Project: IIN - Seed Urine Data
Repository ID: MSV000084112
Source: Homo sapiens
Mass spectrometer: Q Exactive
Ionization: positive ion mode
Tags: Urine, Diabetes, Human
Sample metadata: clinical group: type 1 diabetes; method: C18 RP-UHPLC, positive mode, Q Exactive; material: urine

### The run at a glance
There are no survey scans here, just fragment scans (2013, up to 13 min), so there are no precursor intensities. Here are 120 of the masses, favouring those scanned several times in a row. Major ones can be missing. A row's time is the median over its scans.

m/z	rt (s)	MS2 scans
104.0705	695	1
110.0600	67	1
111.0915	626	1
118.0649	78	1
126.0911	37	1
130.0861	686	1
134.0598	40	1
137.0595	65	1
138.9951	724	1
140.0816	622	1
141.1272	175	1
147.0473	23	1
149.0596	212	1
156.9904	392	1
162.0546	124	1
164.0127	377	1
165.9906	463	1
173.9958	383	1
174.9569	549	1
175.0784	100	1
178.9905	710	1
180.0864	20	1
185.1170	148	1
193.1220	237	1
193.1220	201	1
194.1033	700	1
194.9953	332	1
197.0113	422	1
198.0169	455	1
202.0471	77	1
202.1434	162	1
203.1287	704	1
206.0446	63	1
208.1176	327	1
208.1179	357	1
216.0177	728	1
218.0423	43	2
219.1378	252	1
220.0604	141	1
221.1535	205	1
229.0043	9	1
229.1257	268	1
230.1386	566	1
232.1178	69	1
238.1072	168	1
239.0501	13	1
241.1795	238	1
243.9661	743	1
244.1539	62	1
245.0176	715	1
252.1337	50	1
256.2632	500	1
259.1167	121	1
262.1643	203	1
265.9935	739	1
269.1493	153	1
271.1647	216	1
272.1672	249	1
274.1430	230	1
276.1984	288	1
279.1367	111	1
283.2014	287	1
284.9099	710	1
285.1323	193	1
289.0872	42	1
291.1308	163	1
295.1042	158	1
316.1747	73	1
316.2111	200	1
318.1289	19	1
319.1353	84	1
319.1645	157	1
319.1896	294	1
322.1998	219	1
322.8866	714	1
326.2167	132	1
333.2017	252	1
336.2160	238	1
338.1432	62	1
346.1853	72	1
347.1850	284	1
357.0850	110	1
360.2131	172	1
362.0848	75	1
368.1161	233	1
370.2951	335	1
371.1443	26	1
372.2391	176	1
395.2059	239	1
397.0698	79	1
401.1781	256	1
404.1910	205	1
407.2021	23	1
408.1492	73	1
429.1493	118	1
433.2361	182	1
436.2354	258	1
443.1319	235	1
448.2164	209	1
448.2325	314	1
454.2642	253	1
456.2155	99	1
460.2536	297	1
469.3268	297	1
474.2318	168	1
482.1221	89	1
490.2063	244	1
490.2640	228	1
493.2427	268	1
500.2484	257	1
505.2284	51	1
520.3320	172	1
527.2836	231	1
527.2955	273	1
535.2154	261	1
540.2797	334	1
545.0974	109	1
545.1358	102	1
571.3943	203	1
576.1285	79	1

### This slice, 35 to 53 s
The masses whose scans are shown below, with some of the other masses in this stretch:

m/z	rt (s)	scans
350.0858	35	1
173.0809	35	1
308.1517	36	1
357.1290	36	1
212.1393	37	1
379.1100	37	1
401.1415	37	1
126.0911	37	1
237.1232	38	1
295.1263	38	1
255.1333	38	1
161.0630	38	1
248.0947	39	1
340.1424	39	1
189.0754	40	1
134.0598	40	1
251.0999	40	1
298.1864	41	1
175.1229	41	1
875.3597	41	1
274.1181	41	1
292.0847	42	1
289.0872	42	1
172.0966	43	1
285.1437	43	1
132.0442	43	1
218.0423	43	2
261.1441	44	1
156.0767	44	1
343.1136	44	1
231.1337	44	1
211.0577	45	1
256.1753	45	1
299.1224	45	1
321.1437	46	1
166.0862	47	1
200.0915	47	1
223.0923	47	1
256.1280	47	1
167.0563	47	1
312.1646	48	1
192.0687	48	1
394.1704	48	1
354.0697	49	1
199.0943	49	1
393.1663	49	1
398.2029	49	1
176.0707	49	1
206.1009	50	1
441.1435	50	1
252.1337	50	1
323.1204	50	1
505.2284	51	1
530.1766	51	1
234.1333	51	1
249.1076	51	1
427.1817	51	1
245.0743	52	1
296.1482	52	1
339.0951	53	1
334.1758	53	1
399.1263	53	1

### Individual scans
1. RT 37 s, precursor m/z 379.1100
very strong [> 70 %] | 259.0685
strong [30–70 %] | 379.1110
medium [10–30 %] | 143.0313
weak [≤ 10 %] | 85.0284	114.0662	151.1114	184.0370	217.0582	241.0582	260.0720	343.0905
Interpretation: C15H20N2NaO8+; most likely C15H20N2O8 as [M+Na]+. No structure assigned. (p = 1.00).
Peak formulas, by exact mass: 85.0284 C4H5O2+; 143.0313 C4H8NaO4+; 217.0582 C9H10N2NaO3+; 259.0685 C11H12N2NaO4+; 379.1110 C15H20N2NaO8+ precursor

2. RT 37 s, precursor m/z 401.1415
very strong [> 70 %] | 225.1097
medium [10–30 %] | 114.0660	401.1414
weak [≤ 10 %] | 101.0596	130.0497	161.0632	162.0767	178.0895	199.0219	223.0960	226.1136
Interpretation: C16H26NaO10+; most likely C16H26O10 as [M+Na]+. No structure assigned. (p = 0.96).
Peak formulas, by exact mass: 199.0219 C6H8NaO6+; 225.1097 C10H18NaO4+; 401.1414 C16H26NaO10+ precursor

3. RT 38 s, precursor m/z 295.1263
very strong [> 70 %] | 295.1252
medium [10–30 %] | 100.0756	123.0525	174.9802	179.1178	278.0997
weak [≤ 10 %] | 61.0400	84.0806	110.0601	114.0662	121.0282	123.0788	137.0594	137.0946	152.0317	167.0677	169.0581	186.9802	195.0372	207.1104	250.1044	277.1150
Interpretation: C12H20N2NaO5+; most likely C12H20N2O5 as [M+Na]+. No structure assigned. (p = 0.98). Likely class: Carboxylic acids and derivatives.
Peak formulas, by exact mass: 84.0806 C5H10N+; 100.0756 C5H10NO+; 110.0601 C6H8NO+; 121.0282 C7H5O2+; 123.0525 C4H8N2NaO+; 123.0788 C6H12NaO+; 137.0594 C8H9O2+; 137.0946 C7H14NaO+; 152.0317 C5H7NNaO3+; 167.0677 C7H12NaO3+; 169.0581 C5H10N2NaO3+; 179.1178 C10H15N2O+; 195.0372 C6H8N2NaO4+; 207.1104 C9H16N2NaO2+ loss of C3H4O3; 250.1044 C11H17NNaO4+ loss of CH3NO; 277.1150 C12H18N2NaO4+ loss of H2O; 278.0997 C12H17NNaO5+ loss of NH3; 295.1252 C12H20N2NaO5+ precursor

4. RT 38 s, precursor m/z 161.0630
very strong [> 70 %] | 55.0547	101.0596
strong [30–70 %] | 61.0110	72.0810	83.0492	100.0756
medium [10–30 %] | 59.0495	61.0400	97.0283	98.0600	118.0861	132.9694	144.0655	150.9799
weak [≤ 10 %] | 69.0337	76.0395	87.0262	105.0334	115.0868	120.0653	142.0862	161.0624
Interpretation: Ion formula C7H13O2S+; adduct and structure open. This ion alone may not settle the call. (p = 0.92).
Peak formulas, by exact mass: 55.0547 C4H7+; 59.0495 C3H7O+; 61.0110 C2H5S+; 69.0337 C4H5O+ loss of C3H8OS; 83.0492 C5H7O+ loss of C2H6OS; 87.0262 C4H7S+ loss of C3H6O2; 97.0283 C5H5O2+; 101.0596 C5H9O2+ loss of C2H4S; 161.0624 C7H13O2S+ precursor

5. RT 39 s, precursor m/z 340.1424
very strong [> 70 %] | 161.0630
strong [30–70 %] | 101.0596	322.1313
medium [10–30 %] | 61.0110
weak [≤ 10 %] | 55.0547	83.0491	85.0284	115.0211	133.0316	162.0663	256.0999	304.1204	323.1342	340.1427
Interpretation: Precursor loses H2O to 322.1313. Candidate ion formulas, none certain: C13H26NO7S+, score 0.79. The first would be C13H25NO7S as [M+H]+. Assuming C13H26NO7S+: peaks explained: 322.1313 C13H24NO6S+, 304.1204 C13H22NO5S+, 256.0999 C12H18NO3S+, 161.0630 C7H13O2S+, 133.0316 C5H9O2S+, 115.0211 C5H7OS+, 101.0596 C5H9O2+, 85.0284 C4H5O2+, 83.0491 C5H7O+, 61.0110 C2H5S+, 55.0547 C4H7+.

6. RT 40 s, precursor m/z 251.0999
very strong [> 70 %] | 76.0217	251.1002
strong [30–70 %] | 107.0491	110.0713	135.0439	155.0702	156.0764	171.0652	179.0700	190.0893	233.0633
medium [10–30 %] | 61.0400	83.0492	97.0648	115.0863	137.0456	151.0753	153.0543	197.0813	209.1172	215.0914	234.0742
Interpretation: Precursor loses NH3 to 234.0742. Fragments with one fitting formula: 171.0652 C8H11O4+, 156.0764 C6H10N3O2+, 155.0702 C8H11O3+, 153.0543 C8H9O3+, 115.0863 C5H11N2O+, 110.0713 C5H8N3+, 107.0491 C7H7O+, 97.0648 C6H9O+, 83.0492 C5H7O+.

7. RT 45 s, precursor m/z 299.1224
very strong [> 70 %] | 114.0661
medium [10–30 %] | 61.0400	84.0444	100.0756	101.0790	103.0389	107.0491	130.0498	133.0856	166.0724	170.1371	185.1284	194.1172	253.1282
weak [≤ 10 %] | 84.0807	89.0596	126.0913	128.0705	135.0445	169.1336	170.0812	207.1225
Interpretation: Best ion formula, uncertain: C11H20N2NaO6+. This ion alone may not settle the call.

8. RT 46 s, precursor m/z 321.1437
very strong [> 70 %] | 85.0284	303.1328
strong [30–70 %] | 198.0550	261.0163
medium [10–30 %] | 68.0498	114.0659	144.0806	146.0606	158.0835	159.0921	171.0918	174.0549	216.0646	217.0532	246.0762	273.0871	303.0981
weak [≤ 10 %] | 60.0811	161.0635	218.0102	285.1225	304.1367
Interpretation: C16H21N2O5+; most likely C16H20N2O5 as [M+H]+. No structure assigned. (p = 0.74).
Peak formulas, by exact mass: 60.0811 C3H10N+; 68.0498 C4H6N+; 85.0284 C4H5O2+; 144.0806 C10H10N+; 146.0606 C9H8NO+; 158.0835 C10H10N2+•; 159.0921 C10H11N2+; 171.0918 C11H11N2+; 174.0549 C10H8NO2+; 216.0646 C12H10NO3+; 246.0762 C13H12NO4+ loss of C3H9NO; 273.0871 C14H13N2O4+; 285.1225 C16H17N2O3+ loss of 2 H2O; 303.1328 C16H19N2O4+ loss of H2O

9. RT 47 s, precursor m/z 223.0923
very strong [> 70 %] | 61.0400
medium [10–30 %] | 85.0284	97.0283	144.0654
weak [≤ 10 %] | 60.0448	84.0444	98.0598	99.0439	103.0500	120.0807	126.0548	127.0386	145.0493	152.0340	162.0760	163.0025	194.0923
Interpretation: C7H15N2O6+; most likely C7H14N2O6 as [M+H]+. No structure assigned. (p = 0.98).
Candidates for C7H14N2O6 [M+H]+, with the chance of each: 0.50 NC(=O)NC1OC(CO)C(O)C(O)C1O; 0.04 NC(=O)NC1OC(C(O)CO)C(O)C1O (in silico); 0.46 something else
Peak formulas, by exact mass: 60.0448 C2H6NO+; 85.0284 C4H5O2+; 97.0283 C5H5O2+; 99.0439 C5H7O2+; 127.0386 C6H7O3+; 144.0654 C6H10NO3+ loss of CH5NO3

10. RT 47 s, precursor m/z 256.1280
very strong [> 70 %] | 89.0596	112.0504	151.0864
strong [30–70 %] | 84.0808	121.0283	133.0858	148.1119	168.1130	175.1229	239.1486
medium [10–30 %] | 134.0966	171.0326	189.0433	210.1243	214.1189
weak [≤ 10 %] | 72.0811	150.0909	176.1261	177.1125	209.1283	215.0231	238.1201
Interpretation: C11H18N3O4+; most likely C11H17N3O4 as [M+H]+. No structure assigned. (p = 0.82).
Candidates for C11H17N3O4 [M+H]+, with the chance of each: 0.21 CC(=O)NC(CCCCNC(=O)CC#N)C(=O)O (in silico); 0.79 something else
Peak formulas, by exact mass: 72.0811 C4H10N+; 84.0808 C5H10N+; 89.0596 C4H9O2+; 112.0504 C4H6N3O+; 121.0283 C7H5O2+; 133.0858 C6H13O3+; 134.0966 C9H12N+; 148.1119 C10H14N+; 150.0909 C9H12NO+; 151.0864 C8H11N2O+; 168.1130 C8H14N3O+ loss of C3H4O3; 210.1243 C10H16N3O2+ loss of CH2O2; 214.1189 C9H16N3O3+ loss of C2H2O

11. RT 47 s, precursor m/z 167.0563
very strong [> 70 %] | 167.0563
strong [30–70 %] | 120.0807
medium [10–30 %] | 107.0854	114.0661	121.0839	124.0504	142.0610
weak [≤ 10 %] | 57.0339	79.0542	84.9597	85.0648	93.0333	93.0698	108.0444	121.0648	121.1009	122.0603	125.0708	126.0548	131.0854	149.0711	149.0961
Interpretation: C6H7N4O2+; most likely C6H6N4O2 as [M+H]+. No structure assigned.

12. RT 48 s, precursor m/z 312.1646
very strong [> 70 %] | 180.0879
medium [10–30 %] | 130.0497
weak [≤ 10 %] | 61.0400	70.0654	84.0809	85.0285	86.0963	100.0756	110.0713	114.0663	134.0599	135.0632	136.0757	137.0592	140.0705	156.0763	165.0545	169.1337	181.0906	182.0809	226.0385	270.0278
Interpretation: Best ion formula, uncertain: C12H26NO8+. The call may need more than this one scan.

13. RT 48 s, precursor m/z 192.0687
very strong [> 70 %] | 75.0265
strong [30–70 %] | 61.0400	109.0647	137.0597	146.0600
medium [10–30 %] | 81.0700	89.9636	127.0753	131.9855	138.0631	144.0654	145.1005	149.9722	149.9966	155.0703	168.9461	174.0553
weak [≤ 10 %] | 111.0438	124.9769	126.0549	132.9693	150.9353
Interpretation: Best ion formula, uncertain: C7H14NO3S+. The call may need more than this one scan.

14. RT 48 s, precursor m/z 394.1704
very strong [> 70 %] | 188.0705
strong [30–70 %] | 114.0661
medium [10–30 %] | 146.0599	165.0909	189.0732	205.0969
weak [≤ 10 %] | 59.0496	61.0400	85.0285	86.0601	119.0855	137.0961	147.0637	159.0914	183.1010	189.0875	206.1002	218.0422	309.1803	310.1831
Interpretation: Best ion formula, uncertain: C16H28NO10+. This ion alone may not settle the call. (p = 0.65).
Peak formulas, by exact mass: 85.0285 C4H5O2+; 119.0855 C9H11+; 146.0599 C9H8NO+; 165.0909 C10H13O2+; 183.1010 C10H15O3+; 188.0705 C11H10NO2+

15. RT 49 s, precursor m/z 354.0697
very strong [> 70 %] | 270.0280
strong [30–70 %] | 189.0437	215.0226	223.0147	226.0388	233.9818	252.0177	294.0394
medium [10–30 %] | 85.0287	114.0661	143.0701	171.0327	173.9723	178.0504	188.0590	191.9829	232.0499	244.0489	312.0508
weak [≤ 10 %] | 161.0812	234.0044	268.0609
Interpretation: Reads as metal adduct ion. (p = 0.52)

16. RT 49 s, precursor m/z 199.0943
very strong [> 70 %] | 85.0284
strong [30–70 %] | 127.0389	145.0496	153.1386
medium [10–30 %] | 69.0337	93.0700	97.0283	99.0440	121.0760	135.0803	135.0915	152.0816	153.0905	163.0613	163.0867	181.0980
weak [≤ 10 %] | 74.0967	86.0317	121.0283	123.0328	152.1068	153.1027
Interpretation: Fragments with one fitting formula: 153.1027 C8H13N2O+, 152.0816 C7H10N3O+, 135.0915 C8H11N2+, 127.0389 C6H7O3+, 121.0760 C7H9N2+.

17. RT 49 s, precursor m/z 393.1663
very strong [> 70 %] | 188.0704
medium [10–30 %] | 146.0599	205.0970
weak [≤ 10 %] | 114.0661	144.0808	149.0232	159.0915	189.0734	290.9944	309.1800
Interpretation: Fragments with one fitting formula: 114.0661 C4H8N3O+. Candidate ion formulas, none certain: C20H21N6O3+, score 0.25.

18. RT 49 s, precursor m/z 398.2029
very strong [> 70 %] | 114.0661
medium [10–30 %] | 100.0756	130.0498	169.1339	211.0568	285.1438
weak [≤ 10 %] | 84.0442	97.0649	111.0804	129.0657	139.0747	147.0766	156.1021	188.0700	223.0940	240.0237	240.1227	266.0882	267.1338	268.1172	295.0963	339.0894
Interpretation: Fragments with one fitting formula: 169.1339 C9H17N2O+, 156.1021 C8H14NO2+, 130.0498 C5H8NO3+, 129.0657 C5H9N2O2+, 114.0661 C4H8N3O+, 111.0804 C7H11O+, 100.0756 C5H10NO+. Candidate ion formulas, none certain: C17H28N5O6+, score 0.10.

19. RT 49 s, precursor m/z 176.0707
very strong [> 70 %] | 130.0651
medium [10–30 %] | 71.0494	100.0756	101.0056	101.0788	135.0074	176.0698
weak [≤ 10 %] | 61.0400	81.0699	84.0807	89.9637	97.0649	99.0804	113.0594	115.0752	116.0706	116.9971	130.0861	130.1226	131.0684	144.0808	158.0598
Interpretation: C10H10NO2+; most likely C10H9NO2 as [M+H]+. No structure assigned. (p = 0.90).
Peak formulas, by exact mass: 71.0494 C4H7O+; 130.0651 C9H8N+ loss of CH2O2; 158.0598 C10H8NO+ loss of H2O; 176.0698 C10H10NO2+ precursor

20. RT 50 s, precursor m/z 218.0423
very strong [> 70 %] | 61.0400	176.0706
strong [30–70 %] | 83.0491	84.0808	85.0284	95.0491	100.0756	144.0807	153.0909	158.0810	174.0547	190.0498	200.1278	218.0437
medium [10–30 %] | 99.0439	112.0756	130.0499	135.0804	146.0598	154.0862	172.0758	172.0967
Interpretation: Fragments with one fitting formula: 130.0499 C5H8NO3+, 99.0439 C5H7O2+, 95.0491 C6H7O+, 85.0284 C4H5O2+, 83.0491 C5H7O+.

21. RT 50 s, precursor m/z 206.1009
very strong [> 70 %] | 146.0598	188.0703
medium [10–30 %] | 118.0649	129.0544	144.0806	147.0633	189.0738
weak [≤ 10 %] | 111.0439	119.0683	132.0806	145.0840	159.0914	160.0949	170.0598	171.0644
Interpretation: [M+H]+ of C11H12N2O2, probably Tryptophan, NC(Cc1c[nH]c2ccccc12)C(=O)O. What was isolated is the M+1 isotope of that ion. (p = 0.71)

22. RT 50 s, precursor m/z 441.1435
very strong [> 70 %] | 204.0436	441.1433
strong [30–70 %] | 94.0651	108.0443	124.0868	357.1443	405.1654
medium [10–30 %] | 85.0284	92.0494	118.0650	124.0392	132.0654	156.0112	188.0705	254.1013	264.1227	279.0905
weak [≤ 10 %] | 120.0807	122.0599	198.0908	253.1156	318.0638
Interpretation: Tentatively Cc1cc(C)nc(NS(=O)(=O)c2ccc(NC3OC(CO)C(O)C(O)C3O)cc2)n1 (C18H24N4O7S, [M+H]+). (p = 0.70). Likely class: Benzene and substituted derivatives.
Candidates for C18H24N4O7S [M+H]+, with the chance of each: 0.70 Cc1cc(C)nc(NS(=O)(=O)c2ccc(NC3OC(CO)C(O)C(O)C3O)cc2)n1; 0.30 something else
Peak formulas, by exact mass: 85.0284 C4H5O2+; 92.0494 C6H6N+; 94.0651 C6H8N+; 108.0443 C6H6NO+; 118.0650 C8H8N+; 120.0807 C8H10N+; 122.0599 C7H8NO+; 124.0392 C6H6NO2+; 124.0868 C6H10N3+; 132.0654 C5H10NO3+; 156.0112 C6H6NO2S+; 188.0705 C11H10NO2+; 254.1013 C12H16NO5+; 264.1227 C14H18NO4+; 279.0905 C12H15N4O2S+; 318.0638 C12H16NO7S+; 441.1433 C18H25N4O7S+ precursor

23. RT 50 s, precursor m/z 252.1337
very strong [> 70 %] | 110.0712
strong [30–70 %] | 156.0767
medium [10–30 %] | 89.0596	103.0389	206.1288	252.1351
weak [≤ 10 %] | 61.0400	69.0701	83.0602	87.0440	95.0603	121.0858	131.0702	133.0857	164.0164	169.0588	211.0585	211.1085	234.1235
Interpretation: C12H18N3O3+; most likely C12H17N3O3 as [M+H]+. No structure assigned. (p = 0.98). Likely class: Carboxylic acids and derivatives.
Candidates for C12H17N3O3 [M+H]+, with the chance of each: 0.17 CCCC=CC(=O)NC(Cc1cnc[nH]1)C(=O)O (in silico); 0.83 something else
Peak formulas, by exact mass: 69.0701 C5H9+; 87.0440 C4H7O2+; 103.0389 C4H7O3+; 110.0712 C5H8N3+; 121.0858 C5H13O3+; 156.0767 C6H10N3O2+ loss of C6H8O; 206.1288 C11H16N3O+ loss of CH2O2; 252.1351 C12H18N3O3+ precursor

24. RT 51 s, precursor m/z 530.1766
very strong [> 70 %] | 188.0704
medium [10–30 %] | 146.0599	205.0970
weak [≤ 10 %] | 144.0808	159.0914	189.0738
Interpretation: Candidate ion formulas, none certain: C25H28N3O10+, score 0.11.

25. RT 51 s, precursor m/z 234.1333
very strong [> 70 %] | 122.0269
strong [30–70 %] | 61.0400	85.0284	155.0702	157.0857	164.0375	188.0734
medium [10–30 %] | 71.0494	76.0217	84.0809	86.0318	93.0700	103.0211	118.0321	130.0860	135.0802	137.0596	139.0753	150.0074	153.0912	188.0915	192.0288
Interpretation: Ion formula C10H20NO5+; adduct and structure open. A better scan would help confirm this.

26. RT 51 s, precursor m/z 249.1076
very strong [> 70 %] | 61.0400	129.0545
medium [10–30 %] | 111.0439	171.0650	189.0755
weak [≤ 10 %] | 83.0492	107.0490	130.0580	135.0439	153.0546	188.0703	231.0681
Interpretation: C9H17N2O6+; most likely C9H16N2O6 as [M+H]+. No structure assigned. (p = 0.76).
Peak formulas, by exact mass: 107.0490 C7H7O+; 111.0439 C6H7O2+; 129.0545 C6H9O3+; 135.0439 C8H7O2+; 153.0546 C8H9O3+; 171.0650 C8H11O4+ loss of CH6N2O2; 189.0755 C8H13O5+ loss of CH4N2O

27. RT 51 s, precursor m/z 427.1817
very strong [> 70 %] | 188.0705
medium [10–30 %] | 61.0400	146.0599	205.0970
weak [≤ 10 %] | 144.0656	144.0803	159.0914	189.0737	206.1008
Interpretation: Candidate ion formulas, none certain: C18H27N4O8+, score 0.36.

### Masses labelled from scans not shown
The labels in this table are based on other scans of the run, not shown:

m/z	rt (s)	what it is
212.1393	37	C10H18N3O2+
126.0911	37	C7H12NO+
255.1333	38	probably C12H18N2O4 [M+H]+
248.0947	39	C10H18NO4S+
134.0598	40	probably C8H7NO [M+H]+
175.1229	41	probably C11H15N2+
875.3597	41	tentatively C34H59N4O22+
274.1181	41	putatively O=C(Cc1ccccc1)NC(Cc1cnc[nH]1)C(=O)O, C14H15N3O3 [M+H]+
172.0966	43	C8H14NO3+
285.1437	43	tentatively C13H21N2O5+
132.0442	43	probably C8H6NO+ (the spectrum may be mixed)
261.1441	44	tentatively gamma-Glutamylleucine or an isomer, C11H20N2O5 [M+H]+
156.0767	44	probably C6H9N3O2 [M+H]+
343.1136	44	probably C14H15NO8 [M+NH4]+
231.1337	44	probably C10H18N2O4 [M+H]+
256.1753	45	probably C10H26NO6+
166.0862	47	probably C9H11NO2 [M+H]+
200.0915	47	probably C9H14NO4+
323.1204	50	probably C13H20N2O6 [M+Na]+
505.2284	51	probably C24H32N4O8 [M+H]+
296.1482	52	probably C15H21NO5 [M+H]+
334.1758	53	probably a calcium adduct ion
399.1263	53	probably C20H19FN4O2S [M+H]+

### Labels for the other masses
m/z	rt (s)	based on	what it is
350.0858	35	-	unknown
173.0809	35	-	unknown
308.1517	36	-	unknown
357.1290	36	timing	probably [M+H]+ of the molecule that gives 379.1100 (C15H20N2O8)
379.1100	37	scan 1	probably C15H20N2O8 [M+Na]+
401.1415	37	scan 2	probably C16H26O10 [M+Na]+
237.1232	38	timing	probably [M+H-H2O]+ of the molecule that gives 255.1333 (C12H18N2O4)
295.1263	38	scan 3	probably C12H20N2O5 [M+Na]+
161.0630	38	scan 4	probably C7H13O2S+
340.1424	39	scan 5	unknown
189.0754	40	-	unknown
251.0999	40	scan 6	unknown
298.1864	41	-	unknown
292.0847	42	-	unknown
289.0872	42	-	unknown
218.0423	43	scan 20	unknown
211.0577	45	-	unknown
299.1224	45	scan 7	tentatively C11H20N2NaO6+
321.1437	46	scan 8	probably C16H20N2O5 [M+H]+
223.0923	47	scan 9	probably C7H14N2O6 [M+H]+
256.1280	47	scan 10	probably C11H17N3O4 [M+H]+
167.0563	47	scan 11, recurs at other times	probably C6H6N4O2 [M+H]+ (perhaps background, or a peak's tail)
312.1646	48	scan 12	tentatively C12H26NO8+
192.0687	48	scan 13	tentatively C7H14NO3S+
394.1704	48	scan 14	tentatively C16H28NO10+
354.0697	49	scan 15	probably a metal adduct ion
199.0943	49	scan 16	unknown
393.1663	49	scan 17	unknown
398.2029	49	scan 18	unknown
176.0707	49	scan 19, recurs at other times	probably C10H9NO2 [M+H]+ (perhaps background, or a peak's tail)
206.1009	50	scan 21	perhaps an isotope peak of C11H13N2O2+
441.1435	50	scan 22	tentatively Cc1cc(C)nc(NS(=O)(=O)c2ccc(NC3OC(CO)C(O)C(O)C3O)cc2)n1, C18H24N4O7S [M+H]+
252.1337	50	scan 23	probably C12H17N3O3 [M+H]+
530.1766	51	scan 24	unknown
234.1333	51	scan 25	probably C10H20NO5+
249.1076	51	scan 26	probably C9H16N2O6 [M+H]+
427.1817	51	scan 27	unknown
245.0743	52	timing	probably [M+Na]+ of the molecule that gives 223.0923 (C7H14N2O6)
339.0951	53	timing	probably [M+K]+ of the molecule that gives 323.1204 (C13H20N2O6)

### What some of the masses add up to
- At 37 s, 2 masses probably come from one molecule, C15H20N2O8: 379.1100 [M+Na]+ and 357.1290 [M+H]+.
- At 38 s, 2 masses probably come from one molecule, C12H18N2O4: 255.1333 [M+H]+ and 237.1232 [M+H-H2O]+.
- At 47 s, 2 masses probably come from one molecule, C7H14N2O6: 223.0923 [M+H]+ and 245.0743 [M+Na]+.
- At 50 s, 2 masses probably come from one molecule, C13H20N2O6: 323.1204 [M+Na]+ and 339.0951 [M+K]+.